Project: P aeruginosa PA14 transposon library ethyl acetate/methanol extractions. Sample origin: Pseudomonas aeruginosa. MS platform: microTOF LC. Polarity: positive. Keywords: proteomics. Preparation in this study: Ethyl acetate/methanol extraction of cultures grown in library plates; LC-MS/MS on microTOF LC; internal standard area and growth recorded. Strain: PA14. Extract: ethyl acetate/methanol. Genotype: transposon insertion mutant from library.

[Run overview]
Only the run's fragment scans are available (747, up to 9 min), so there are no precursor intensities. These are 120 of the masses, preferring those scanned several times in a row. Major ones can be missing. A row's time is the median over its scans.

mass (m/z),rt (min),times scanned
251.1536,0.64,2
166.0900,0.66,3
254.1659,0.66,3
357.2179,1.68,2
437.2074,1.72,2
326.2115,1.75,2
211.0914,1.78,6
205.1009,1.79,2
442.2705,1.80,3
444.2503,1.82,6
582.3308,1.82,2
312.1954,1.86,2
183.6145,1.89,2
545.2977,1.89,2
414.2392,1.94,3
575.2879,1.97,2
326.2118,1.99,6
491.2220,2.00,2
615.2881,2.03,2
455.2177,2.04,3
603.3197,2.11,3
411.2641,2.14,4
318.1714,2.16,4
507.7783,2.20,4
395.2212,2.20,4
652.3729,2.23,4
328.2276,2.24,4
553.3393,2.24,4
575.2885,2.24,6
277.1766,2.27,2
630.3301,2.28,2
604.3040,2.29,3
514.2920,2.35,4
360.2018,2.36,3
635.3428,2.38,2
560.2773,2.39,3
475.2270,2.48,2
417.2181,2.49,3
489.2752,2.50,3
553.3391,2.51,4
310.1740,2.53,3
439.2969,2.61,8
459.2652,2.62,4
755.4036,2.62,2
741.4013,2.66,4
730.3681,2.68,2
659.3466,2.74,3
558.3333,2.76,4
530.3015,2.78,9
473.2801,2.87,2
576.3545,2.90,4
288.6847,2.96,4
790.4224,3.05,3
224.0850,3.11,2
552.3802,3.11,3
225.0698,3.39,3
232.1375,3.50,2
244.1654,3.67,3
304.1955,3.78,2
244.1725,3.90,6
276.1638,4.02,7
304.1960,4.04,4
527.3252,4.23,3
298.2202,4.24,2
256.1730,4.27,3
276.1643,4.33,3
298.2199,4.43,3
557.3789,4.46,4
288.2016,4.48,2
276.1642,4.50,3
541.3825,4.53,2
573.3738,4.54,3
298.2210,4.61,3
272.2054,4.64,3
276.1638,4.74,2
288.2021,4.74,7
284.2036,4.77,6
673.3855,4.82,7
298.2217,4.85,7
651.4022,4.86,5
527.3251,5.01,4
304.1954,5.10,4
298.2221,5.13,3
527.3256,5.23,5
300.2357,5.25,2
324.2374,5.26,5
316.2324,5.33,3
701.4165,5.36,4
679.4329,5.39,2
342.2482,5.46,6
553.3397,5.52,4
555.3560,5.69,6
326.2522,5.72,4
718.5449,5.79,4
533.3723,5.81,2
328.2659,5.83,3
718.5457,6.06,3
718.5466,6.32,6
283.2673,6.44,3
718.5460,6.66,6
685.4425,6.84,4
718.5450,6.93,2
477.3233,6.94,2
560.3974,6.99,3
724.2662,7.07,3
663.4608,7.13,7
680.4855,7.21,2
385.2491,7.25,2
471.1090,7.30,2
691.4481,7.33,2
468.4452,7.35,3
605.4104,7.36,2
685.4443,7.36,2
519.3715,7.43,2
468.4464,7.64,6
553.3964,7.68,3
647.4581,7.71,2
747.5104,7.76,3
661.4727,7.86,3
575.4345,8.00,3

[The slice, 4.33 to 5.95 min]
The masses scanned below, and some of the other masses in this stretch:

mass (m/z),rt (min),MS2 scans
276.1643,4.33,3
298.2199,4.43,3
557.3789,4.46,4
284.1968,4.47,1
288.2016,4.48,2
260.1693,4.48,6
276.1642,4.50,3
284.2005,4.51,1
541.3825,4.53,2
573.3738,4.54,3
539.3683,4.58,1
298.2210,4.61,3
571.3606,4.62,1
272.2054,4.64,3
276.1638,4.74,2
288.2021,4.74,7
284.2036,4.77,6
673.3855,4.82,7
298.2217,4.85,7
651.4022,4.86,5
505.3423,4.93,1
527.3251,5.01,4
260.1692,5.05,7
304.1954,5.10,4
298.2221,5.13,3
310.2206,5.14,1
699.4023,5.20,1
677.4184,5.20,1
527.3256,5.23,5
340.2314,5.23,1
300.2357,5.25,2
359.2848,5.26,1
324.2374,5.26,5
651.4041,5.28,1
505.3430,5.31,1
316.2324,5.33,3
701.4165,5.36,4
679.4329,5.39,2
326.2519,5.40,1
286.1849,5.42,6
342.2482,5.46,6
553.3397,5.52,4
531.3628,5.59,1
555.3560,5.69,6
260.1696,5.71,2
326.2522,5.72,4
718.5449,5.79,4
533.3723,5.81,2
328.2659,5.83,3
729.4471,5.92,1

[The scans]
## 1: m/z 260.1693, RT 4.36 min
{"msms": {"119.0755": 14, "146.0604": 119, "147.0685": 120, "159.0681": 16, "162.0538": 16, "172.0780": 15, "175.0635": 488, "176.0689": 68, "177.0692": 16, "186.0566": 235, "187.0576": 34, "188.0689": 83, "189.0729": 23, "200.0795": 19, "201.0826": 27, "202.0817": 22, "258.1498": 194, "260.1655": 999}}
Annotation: Ion C16H22NO2+, likely [M+H]+ of C16H21NO2; structure open. Confidence 0.74.
Annotated peaks: 260.1655 C16H22NO2+ (precursor); 188.0689 C11H10NO2+ loss of C5H12; 146.0604 C9H8NO+
Structure candidates for C16H21NO2 [M+H]+, most likely first: 2-heptyl-3-hydroxy-4(1H)-Quinolone, CCCCCCCc1nc2ccccc2c(O)c1O, p=0.24; none of these, p=0.76

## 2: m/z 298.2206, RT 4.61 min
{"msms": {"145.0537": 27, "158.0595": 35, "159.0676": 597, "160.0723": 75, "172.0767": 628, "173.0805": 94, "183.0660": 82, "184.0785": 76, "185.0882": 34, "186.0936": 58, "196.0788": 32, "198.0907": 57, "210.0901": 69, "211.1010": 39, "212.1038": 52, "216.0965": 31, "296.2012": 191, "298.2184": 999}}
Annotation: [M+H]+ of C20H27NO; a weak lead is CCCCCCCCC=CCc1cc(=O)c2ccccc2[nH]1 or something close to it. Confidence 0.50. Class: Quinolines and derivatives.
Annotated peaks: 298.2184 C20H28NO+ (precursor); 198.0907 C13H12NO+; 172.0767 C11H10NO+; 158.0595 C10H8NO+

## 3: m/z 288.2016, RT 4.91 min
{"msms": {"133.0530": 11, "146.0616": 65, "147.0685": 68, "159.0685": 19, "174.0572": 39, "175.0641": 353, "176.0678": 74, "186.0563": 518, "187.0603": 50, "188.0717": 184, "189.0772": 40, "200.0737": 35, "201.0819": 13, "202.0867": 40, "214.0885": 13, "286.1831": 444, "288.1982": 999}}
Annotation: Likely calcium adduct ion: CaC17H30N+. Confidence 0.56.

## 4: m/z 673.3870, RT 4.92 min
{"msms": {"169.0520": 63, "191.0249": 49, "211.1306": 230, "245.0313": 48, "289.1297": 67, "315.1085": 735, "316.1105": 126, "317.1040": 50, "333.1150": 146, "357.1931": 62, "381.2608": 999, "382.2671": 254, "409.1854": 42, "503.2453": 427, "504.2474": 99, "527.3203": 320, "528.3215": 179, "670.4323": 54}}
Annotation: [M+Na]+ of C32H58O13; a weak lead is Rha-Rha-C10-C10, CCCCCCCC(CC(=O)O)OC(=O)CC(CCCCCCC)OC1OC(C)C(O)C(O)C1OC1OC(C)C(O)C(O)C1O or something close to it. Confidence 0.65. Class: Fatty Acyls.
Annotated peaks: 409.1854 C19H30NaO8+; 357.1931 C18H29O7+; 289.1297 C13H21O7+; 245.0313 C9H9O8+

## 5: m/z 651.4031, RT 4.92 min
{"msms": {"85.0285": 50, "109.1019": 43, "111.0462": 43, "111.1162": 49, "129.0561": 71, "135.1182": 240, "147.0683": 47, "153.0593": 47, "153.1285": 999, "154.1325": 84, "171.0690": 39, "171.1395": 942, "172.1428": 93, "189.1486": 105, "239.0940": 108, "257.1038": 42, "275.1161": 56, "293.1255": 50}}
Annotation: Comes out with scan 4, and the two masses fit one molecule, C32H58O13, as [M+Na]+ there and [M+H]+ here. [M+H]+ of C32H58O13; a weak lead is Rha-Rha-C10-C10, CCCCCCCC(CC(=O)O)OC(=O)CC(CCCCCCC)OC1OC(C)C(O)C(O)C1OC1OC(C)C(O)C(O)C1O or something close to it. Confidence 0.50. Class: Fatty Acyls.
Annotated peaks: 293.1255 C12H21O8+; 257.1038 C12H17O6+; 239.0940 C12H15O5+; 189.1486 C10H21O3+; 171.1395 C10H19O2+; 153.1285 C10H17O+; 135.1182 C10H15+; 129.0561 C6H9O3+; 111.1162 C8H15+; 109.1019 C8H13+; 85.0285 C4H5O2+

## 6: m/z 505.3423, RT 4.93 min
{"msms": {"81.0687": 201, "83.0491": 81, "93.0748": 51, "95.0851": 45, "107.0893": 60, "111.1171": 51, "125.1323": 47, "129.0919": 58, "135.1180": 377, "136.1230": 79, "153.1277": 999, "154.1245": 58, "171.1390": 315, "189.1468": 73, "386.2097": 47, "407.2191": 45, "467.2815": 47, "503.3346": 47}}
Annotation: [M+H]+ of C26H48O9; probably Rha-C10-C10, CCCCCCCC(CC(=O)O)OC(=O)CC(CCCCCCC)OC1OC(C)C(O)C(O)C1O or a near isomer. Confidence 0.77. Class: Fatty Acyls.
Annotated peaks: 189.1468 C10H21O3+; 171.1390 C10H19O2+; 153.1277 C10H17O+; 135.1180 C10H15+; 129.0919 C7H13O2+; 125.1323 C9H17+; 111.1171 C8H15+; 95.0851 C7H11+; 83.0491 C5H7O+; 81.0687 C6H9+

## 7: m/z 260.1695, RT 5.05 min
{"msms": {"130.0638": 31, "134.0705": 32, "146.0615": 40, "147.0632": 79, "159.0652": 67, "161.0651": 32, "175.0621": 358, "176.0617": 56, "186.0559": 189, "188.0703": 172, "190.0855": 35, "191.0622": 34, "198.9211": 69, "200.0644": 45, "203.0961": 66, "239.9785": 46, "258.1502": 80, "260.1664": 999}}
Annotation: Likely calcium adduct ion: CaC15H26N+. A better scan would help confirm this. Confidence 0.65.

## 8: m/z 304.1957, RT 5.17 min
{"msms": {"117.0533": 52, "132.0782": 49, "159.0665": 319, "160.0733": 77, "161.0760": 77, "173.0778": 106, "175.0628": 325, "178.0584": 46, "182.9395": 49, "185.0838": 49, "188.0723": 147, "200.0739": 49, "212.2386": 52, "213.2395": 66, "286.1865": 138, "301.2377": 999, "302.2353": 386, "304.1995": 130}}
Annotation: Ion formula probably C18H26NO3+. Much of the strong signal is not assigned to this ion.

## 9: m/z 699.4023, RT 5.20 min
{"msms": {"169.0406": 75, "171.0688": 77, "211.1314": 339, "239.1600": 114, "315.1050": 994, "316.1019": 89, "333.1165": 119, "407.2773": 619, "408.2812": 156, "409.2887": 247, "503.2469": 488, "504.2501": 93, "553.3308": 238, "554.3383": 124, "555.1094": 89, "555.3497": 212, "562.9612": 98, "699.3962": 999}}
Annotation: Ion formula probably C34H60NaO13+. A better scan would help confirm this. Confidence 0.63.
Annotated peaks: 699.3962 C34H60NaO13+ (precursor); 553.3308 C28H50NaO9+; 409.2887 C22H42NaO5+; 239.1600 C12H24NaO3+

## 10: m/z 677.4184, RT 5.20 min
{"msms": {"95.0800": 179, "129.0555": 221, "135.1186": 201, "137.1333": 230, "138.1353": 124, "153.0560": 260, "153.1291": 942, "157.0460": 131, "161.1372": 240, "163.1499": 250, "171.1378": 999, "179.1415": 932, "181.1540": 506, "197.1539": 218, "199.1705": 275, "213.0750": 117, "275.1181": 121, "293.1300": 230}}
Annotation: Ion formula probably C34H61O13+. A better scan would help confirm this. Confidence 0.71.
Annotated peaks: 293.1300 C23H17+; 213.0750 C10H13O5+; 199.1705 C12H23O2+; 197.1539 C12H21O2+; 179.1415 C12H19O+; 171.1378 C10H19O2+; 163.1499 C12H19+; 153.1291 C10H17O+; 153.0560 C8H9O3+; 137.1333 C10H17+; 135.1186 C10H15+; 129.0555 C6H9O3+
Structure candidates for C34H60O13 [M+H]+, most likely first: CCCCCC=CCCC(CC(=O)OC(CCCCCCC)CC(=O)O)OC1OC(C)C(O)C(O)C1OC1OC(C)C(O)C(O)C1O, p=0.18; CCCCCCC=CCC(CC(=O)O)OC(=O)CC(CCCCCCC)OC1OC(C)C(O)C(O)C1OC1OC(C)C(O)C(O)C1O, p=0.11; none of these, p=0.71

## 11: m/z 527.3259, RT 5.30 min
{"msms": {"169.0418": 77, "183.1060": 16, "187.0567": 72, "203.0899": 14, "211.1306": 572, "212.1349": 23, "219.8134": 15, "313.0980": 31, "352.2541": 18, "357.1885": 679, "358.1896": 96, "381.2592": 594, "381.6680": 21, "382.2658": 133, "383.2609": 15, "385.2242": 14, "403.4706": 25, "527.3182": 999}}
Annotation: [M+Na]+ of C26H48O9; probably Rha-C10-C10, CCCCCCCC(CC(=O)O)OC(=O)CC(CCCCCCC)OC1OC(C)C(O)C(O)C1O or a near isomer. Confidence 0.80. Class: Fatty Acyls.
Annotated peaks: 527.3182 C26H48NaO9+ (precursor); 381.2592 C20H38NaO5+; 187.0567 C6H12NaO5+

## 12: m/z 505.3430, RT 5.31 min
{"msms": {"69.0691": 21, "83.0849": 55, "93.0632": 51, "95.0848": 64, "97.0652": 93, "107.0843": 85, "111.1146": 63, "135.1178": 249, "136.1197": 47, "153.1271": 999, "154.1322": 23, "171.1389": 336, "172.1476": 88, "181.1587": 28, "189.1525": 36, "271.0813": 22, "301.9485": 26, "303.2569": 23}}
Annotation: Comes out with scan 11, and together they fit one molecule, C26H48O9, as [M+Na]+ there and [M+H]+ here. [M+H]+ of C26H48O9; probably Rha-C10-C10, CCCCCCCC(CC(=O)O)OC(=O)CC(CCCCCCC)OC1OC(C)C(O)C(O)C1O or a near isomer. Confidence 0.79. Class: Fatty Acyls.
Annotated peaks: 171.1389 C10H19O2+; 153.1271 C10H17O+; 135.1178 C10H15+; 107.0843 C8H11+; 97.0652 C6H9O+; 95.0848 C7H11+; 83.0849 C6H11+

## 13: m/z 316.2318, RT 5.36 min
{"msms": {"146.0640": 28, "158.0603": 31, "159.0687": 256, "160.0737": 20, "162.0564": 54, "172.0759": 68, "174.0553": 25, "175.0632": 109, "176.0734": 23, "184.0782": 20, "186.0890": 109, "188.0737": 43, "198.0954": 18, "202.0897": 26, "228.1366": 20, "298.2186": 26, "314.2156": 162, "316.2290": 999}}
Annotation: Ion formula probably C20H30NO2+. Confidence 0.77.
Annotated peaks: 316.2290 C20H30NO2+ (precursor); 298.2186 C20H28NO+ loss of H2O; 228.1366 C15H18NO+ loss of C5H12O; 174.0553 C10H8NO2+; 172.0759 C11H10NO+; 162.0564 C9H8NO2+; 158.0603 C10H8NO+

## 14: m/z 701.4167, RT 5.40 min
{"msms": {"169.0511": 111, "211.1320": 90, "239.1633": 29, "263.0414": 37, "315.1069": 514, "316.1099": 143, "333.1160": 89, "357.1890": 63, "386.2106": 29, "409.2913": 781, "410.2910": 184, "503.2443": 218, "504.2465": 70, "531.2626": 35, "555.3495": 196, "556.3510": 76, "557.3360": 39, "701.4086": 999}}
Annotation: [M+Na]+ of C34H62O13; a weak lead is CCCCCCCCCC(CC(=O)O)OC(=O)CC(CCCCCCC)OC1OC(C)C(O)C(O)C1OC1OC(C)C(O)C(O)C1O or something close to it. Confidence 0.52. Class: Fatty Acyls.
Annotated peaks: 701.4086 C34H62NaO13+ (precursor); 555.3495 C28H52NaO9+; 263.0414 C9H11O9+; 169.0511 C8H9O4+
Structure candidates for C34H62O13 [M+Na]+, most likely first: CCCCCCCCCC(CC(=O)O)OC(=O)CC(CCCCCCC)OC1OC(C)C(O)C(O)C1OC1OC(C)C(O)C(O)C1O, p=0.38; none of these, p=0.62

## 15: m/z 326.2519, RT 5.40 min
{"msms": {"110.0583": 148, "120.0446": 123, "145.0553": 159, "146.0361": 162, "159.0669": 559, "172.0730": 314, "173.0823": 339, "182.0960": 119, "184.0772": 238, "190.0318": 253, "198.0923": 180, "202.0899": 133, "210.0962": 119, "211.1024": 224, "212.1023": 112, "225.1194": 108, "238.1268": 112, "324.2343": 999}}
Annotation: Ion formula probably C22H32NO+. A better scan would help confirm this.

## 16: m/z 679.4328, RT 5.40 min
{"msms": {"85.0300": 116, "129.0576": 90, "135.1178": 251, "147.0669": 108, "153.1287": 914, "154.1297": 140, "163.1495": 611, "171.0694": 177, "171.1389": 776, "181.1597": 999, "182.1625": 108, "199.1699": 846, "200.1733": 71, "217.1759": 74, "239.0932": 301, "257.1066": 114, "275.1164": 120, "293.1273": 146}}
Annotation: Appears at about the same time as scan 14, and together they fit one molecule, C34H62O13, as [M+Na]+ there and [M+H]+ here. From this scan alone: [M+H]+ of C34H62O13; a weak lead is CCCCCCCCCC(CC(=O)OC(CCCCCCC)CC(=O)O)OC1OC(C)C(O)C(O)C1OC1OC(C)C(O)C(O)C1O or something close to it. Confidence 0.52. Class: Fatty Acyls.
Annotated peaks: 239.0932 C12H15O5+; 199.1699 C12H23O2+; 181.1597 C12H21O+; 171.1389 C10H19O2+; 163.1495 C12H19+; 153.1287 C10H17O+; 147.0669 C6H11O4+; 135.1178 C10H15+; 85.0300 C4H5O2+
Structure candidates for C34H62O13 [M+H]+, most likely first: CCCCCCCCCC(CC(=O)OC(CCCCCCC)CC(=O)O)OC1OC(C)C(O)C(O)C1OC1OC(C)C(O)C(O)C1O, p=0.18; CCCCCCCCCC(CC(=O)O)OC(=O)CC(CCCCCCC)OC1OC(C)C(O)C(O)C1OC1OC(C)C(O)C(O)C1O, p=0.14; none of these, p=0.68

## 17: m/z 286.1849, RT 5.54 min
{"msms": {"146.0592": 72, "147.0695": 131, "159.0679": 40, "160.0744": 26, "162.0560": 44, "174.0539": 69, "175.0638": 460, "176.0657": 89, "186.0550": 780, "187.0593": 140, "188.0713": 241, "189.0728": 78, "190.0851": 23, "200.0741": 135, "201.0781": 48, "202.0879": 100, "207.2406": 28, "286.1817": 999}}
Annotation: Likely calcium adduct ion: CaC15H29NNa+. Confidence 0.79.

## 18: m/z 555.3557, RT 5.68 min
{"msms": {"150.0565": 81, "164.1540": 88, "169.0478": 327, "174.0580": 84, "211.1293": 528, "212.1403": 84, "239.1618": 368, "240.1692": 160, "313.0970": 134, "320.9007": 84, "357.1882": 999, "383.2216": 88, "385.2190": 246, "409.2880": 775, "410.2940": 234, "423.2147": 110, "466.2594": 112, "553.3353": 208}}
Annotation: [M+Na]+ of C28H52O9; a weak lead is CCCCCCCCCC(CC(=O)O)OC(=O)CC(CCCCCCC)OC1OC(C)C(O)C(O)C1O or something close to it. Confidence 0.51.
Annotated peaks: 409.2880 C22H42NaO5+; 211.1293 C10H20NaO3+
Structure candidates for C28H52O9 [M+Na]+, most likely first: CCCCCCCCCC(CC(=O)O)OC(=O)CC(CCCCCCC)OC1OC(C)C(O)C(O)C1O, p=0.41; CCCCCCCCCC(CC(=O)OC(CCCCCCC)CC(=O)O)OC1OC(C)C(O)C(O)C1O, p=0.14; none of these, p=0.45

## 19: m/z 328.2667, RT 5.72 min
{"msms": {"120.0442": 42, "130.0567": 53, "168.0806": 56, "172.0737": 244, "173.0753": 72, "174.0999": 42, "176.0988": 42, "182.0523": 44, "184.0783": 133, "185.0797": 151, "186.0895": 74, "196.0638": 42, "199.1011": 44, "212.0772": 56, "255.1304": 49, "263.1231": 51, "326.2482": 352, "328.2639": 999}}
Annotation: Ion formula probably C22H34NO+. A better scan would help confirm this.

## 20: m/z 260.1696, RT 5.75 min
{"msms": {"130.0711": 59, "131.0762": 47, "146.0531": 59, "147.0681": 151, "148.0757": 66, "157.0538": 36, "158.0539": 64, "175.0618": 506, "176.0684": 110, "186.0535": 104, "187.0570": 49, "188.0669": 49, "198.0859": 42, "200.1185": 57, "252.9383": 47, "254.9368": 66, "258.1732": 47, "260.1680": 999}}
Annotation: Likely calcium adduct ion: CaC15H26N+. A better scan would help confirm this. Confidence 0.70.

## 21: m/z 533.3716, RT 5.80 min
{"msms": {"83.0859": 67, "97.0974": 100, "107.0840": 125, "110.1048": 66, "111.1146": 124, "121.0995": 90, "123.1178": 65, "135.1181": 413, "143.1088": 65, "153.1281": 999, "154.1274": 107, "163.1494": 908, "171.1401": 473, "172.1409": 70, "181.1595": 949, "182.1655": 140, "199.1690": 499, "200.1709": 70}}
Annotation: [M+H]+ of C28H52O9; a weak lead is CCCCCCCCCC(CC(=O)OC(CCCCCCC)CC(=O)O)OC1OC(C)C(O)C(O)C1O or something close to it. Confidence 0.52. Class: Fatty Acyls.
Annotated peaks: 199.1690 C12H23O2+; 181.1595 C12H21O+; 163.1494 C12H19+; 153.1281 C10H17O+; 135.1181 C10H15+; 123.1178 C9H15+; 121.0995 C9H13+; 107.0840 C8H11+; 83.0859 C6H11+
Structure candidates for C28H52O9 [M+H]+, most likely first: CCCCCCCCCC(CC(=O)OC(CCCCCCC)CC(=O)O)OC1OC(C)C(O)C(O)C1O, p=0.26; CCCCCCCCCC(CC(=O)O)OC(=O)CC(CCCCCCC)OC1OC(C)C(O)C(O)C1O, p=0.18; none of these, p=0.56

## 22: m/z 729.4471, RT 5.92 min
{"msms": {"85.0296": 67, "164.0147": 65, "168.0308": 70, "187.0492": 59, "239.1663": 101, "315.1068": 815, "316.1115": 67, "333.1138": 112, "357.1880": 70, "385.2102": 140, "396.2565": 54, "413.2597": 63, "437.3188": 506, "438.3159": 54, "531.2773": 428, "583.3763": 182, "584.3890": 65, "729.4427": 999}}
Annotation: Ion C36H66NaO13+, likely [M+Na]+ of C36H66O13; structure open. Confidence 0.82.
Annotated peaks: 729.4427 C36H66NaO13+ (precursor); 583.3763 C30H56NaO9+; 437.3188 C24H46NaO5+; 239.1663 C14H23O3+; 85.0296 C4H5O2+
Structure candidates for C36H66O13 [M+Na]+, most likely first: CCCCCCCCCC(CC(=O)O)OC(=O)CC(CCCCCCCCC)OC1OC(C)C(O)C(O)C1OC1OC(C)C(O)C(O)C1O, p=0.48; none of these, p=0.52

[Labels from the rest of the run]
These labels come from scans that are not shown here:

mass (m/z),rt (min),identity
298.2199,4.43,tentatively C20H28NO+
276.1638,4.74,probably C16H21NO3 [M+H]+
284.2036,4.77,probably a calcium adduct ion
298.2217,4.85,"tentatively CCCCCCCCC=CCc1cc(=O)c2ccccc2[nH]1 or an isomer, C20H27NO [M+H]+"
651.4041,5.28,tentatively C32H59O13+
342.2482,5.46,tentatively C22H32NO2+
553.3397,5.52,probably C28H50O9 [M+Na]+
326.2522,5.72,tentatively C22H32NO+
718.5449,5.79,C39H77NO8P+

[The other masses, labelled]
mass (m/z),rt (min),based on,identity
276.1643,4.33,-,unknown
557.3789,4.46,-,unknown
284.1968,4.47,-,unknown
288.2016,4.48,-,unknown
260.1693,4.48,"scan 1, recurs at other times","probably C16H21NO2 [M+H]+ (perhaps background, or a peak's tail)"
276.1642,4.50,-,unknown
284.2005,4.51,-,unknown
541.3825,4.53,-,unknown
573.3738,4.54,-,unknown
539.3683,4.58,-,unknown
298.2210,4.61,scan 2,"tentatively CCCCCCCCC=CCc1cc(=O)c2ccccc2[nH]1 or an isomer, C20H27NO [M+H]+"
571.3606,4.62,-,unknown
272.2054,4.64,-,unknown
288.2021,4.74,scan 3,probably a calcium adduct ion
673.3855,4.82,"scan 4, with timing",probably [M+Na]+ of the molecule that gives 651.4022 (tentatively Rha-Rha-C10-C10 or an isomer)
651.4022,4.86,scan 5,"tentatively Rha-Rha-C10-C10 or an isomer, C32H58O13 [M+H]+"
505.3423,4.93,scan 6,"likely Rha-C10-C10 or an isomer, C26H48O9 [M+H]+"
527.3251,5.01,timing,probably [M+Na]+ of the molecule that gives 505.3423 (likely Rha-C10-C10 or an isomer)
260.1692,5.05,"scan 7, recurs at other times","probably a calcium adduct ion (perhaps background, or a peak's tail)"
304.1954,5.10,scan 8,tentatively C18H26NO3+ (the spectrum may be mixed)
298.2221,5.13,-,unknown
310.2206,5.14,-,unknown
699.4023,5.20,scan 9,tentatively C34H60NaO13+
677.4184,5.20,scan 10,tentatively C34H61O13+
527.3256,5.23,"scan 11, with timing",probably [M+Na]+ of the molecule that gives 505.3430 (likely Rha-C10-C10 or an isomer)
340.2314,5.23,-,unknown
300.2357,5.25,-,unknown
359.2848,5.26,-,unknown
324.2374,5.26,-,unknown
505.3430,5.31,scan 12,"likely Rha-C10-C10 or an isomer, C26H48O9 [M+H]+"
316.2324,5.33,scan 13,tentatively C20H30NO2+
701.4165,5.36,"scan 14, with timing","tentatively CCCCCCCCCC(CC(=O)O)OC(=O)CC(CCCCCCC)OC1OC(C)C(O)C(O)C1OC1OC(C)C(O)C(O)C1O or an isomer, C34H62O13 [M+Na]+, though it may just be [M+Na]+ of the molecule that gives 679.4329 (C34H62O13)"
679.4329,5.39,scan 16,"tentatively CCCCCCCCCC(CC(=O)OC(CCCCCCC)CC(=O)O)OC1OC(C)C(O)C(O)C1OC1OC(C)C(O)C(O)C1O or an isomer, C34H62O13 [M+H]+"
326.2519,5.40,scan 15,tentatively C22H32NO+
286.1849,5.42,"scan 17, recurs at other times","probably a calcium adduct ion (perhaps background, or a peak's tail)"
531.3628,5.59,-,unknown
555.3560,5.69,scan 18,"tentatively CCCCCCCCCC(CC(=O)O)OC(=O)CC(CCCCCCC)OC1OC(C)C(O)C(O)C1O or an isomer, C28H52O9 [M+Na]+"
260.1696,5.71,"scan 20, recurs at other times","probably a calcium adduct ion (perhaps background, or a peak's tail)"
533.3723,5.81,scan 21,"tentatively CCCCCCCCCC(CC(=O)OC(CCCCCCC)CC(=O)O)OC1OC(C)C(O)C(O)C1O or an isomer, C28H52O9 [M+H]+"
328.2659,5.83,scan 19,tentatively C22H34NO+
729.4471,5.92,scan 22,probably C36H66O13 [M+Na]+

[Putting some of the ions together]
- At 4.86 min, 2 masses probably come from one molecule, tentatively Rha-Rha-C10-C10 or an isomer (C32H58O13): 651.4022 [M+H]+ and 673.3855 [M+Na]+.
- At 4.93 min, 2 masses probably come from one molecule, likely Rha-C10-C10 or an isomer (C26H48O9): 505.3423 [M+H]+ and 527.3251 [M+Na]+.
- At 5.31 min, 2 masses probably come from one molecule, likely Rha-C10-C10 or an isomer (C26H48O9): 505.3430 [M+H]+ and 527.3256 [M+Na]+.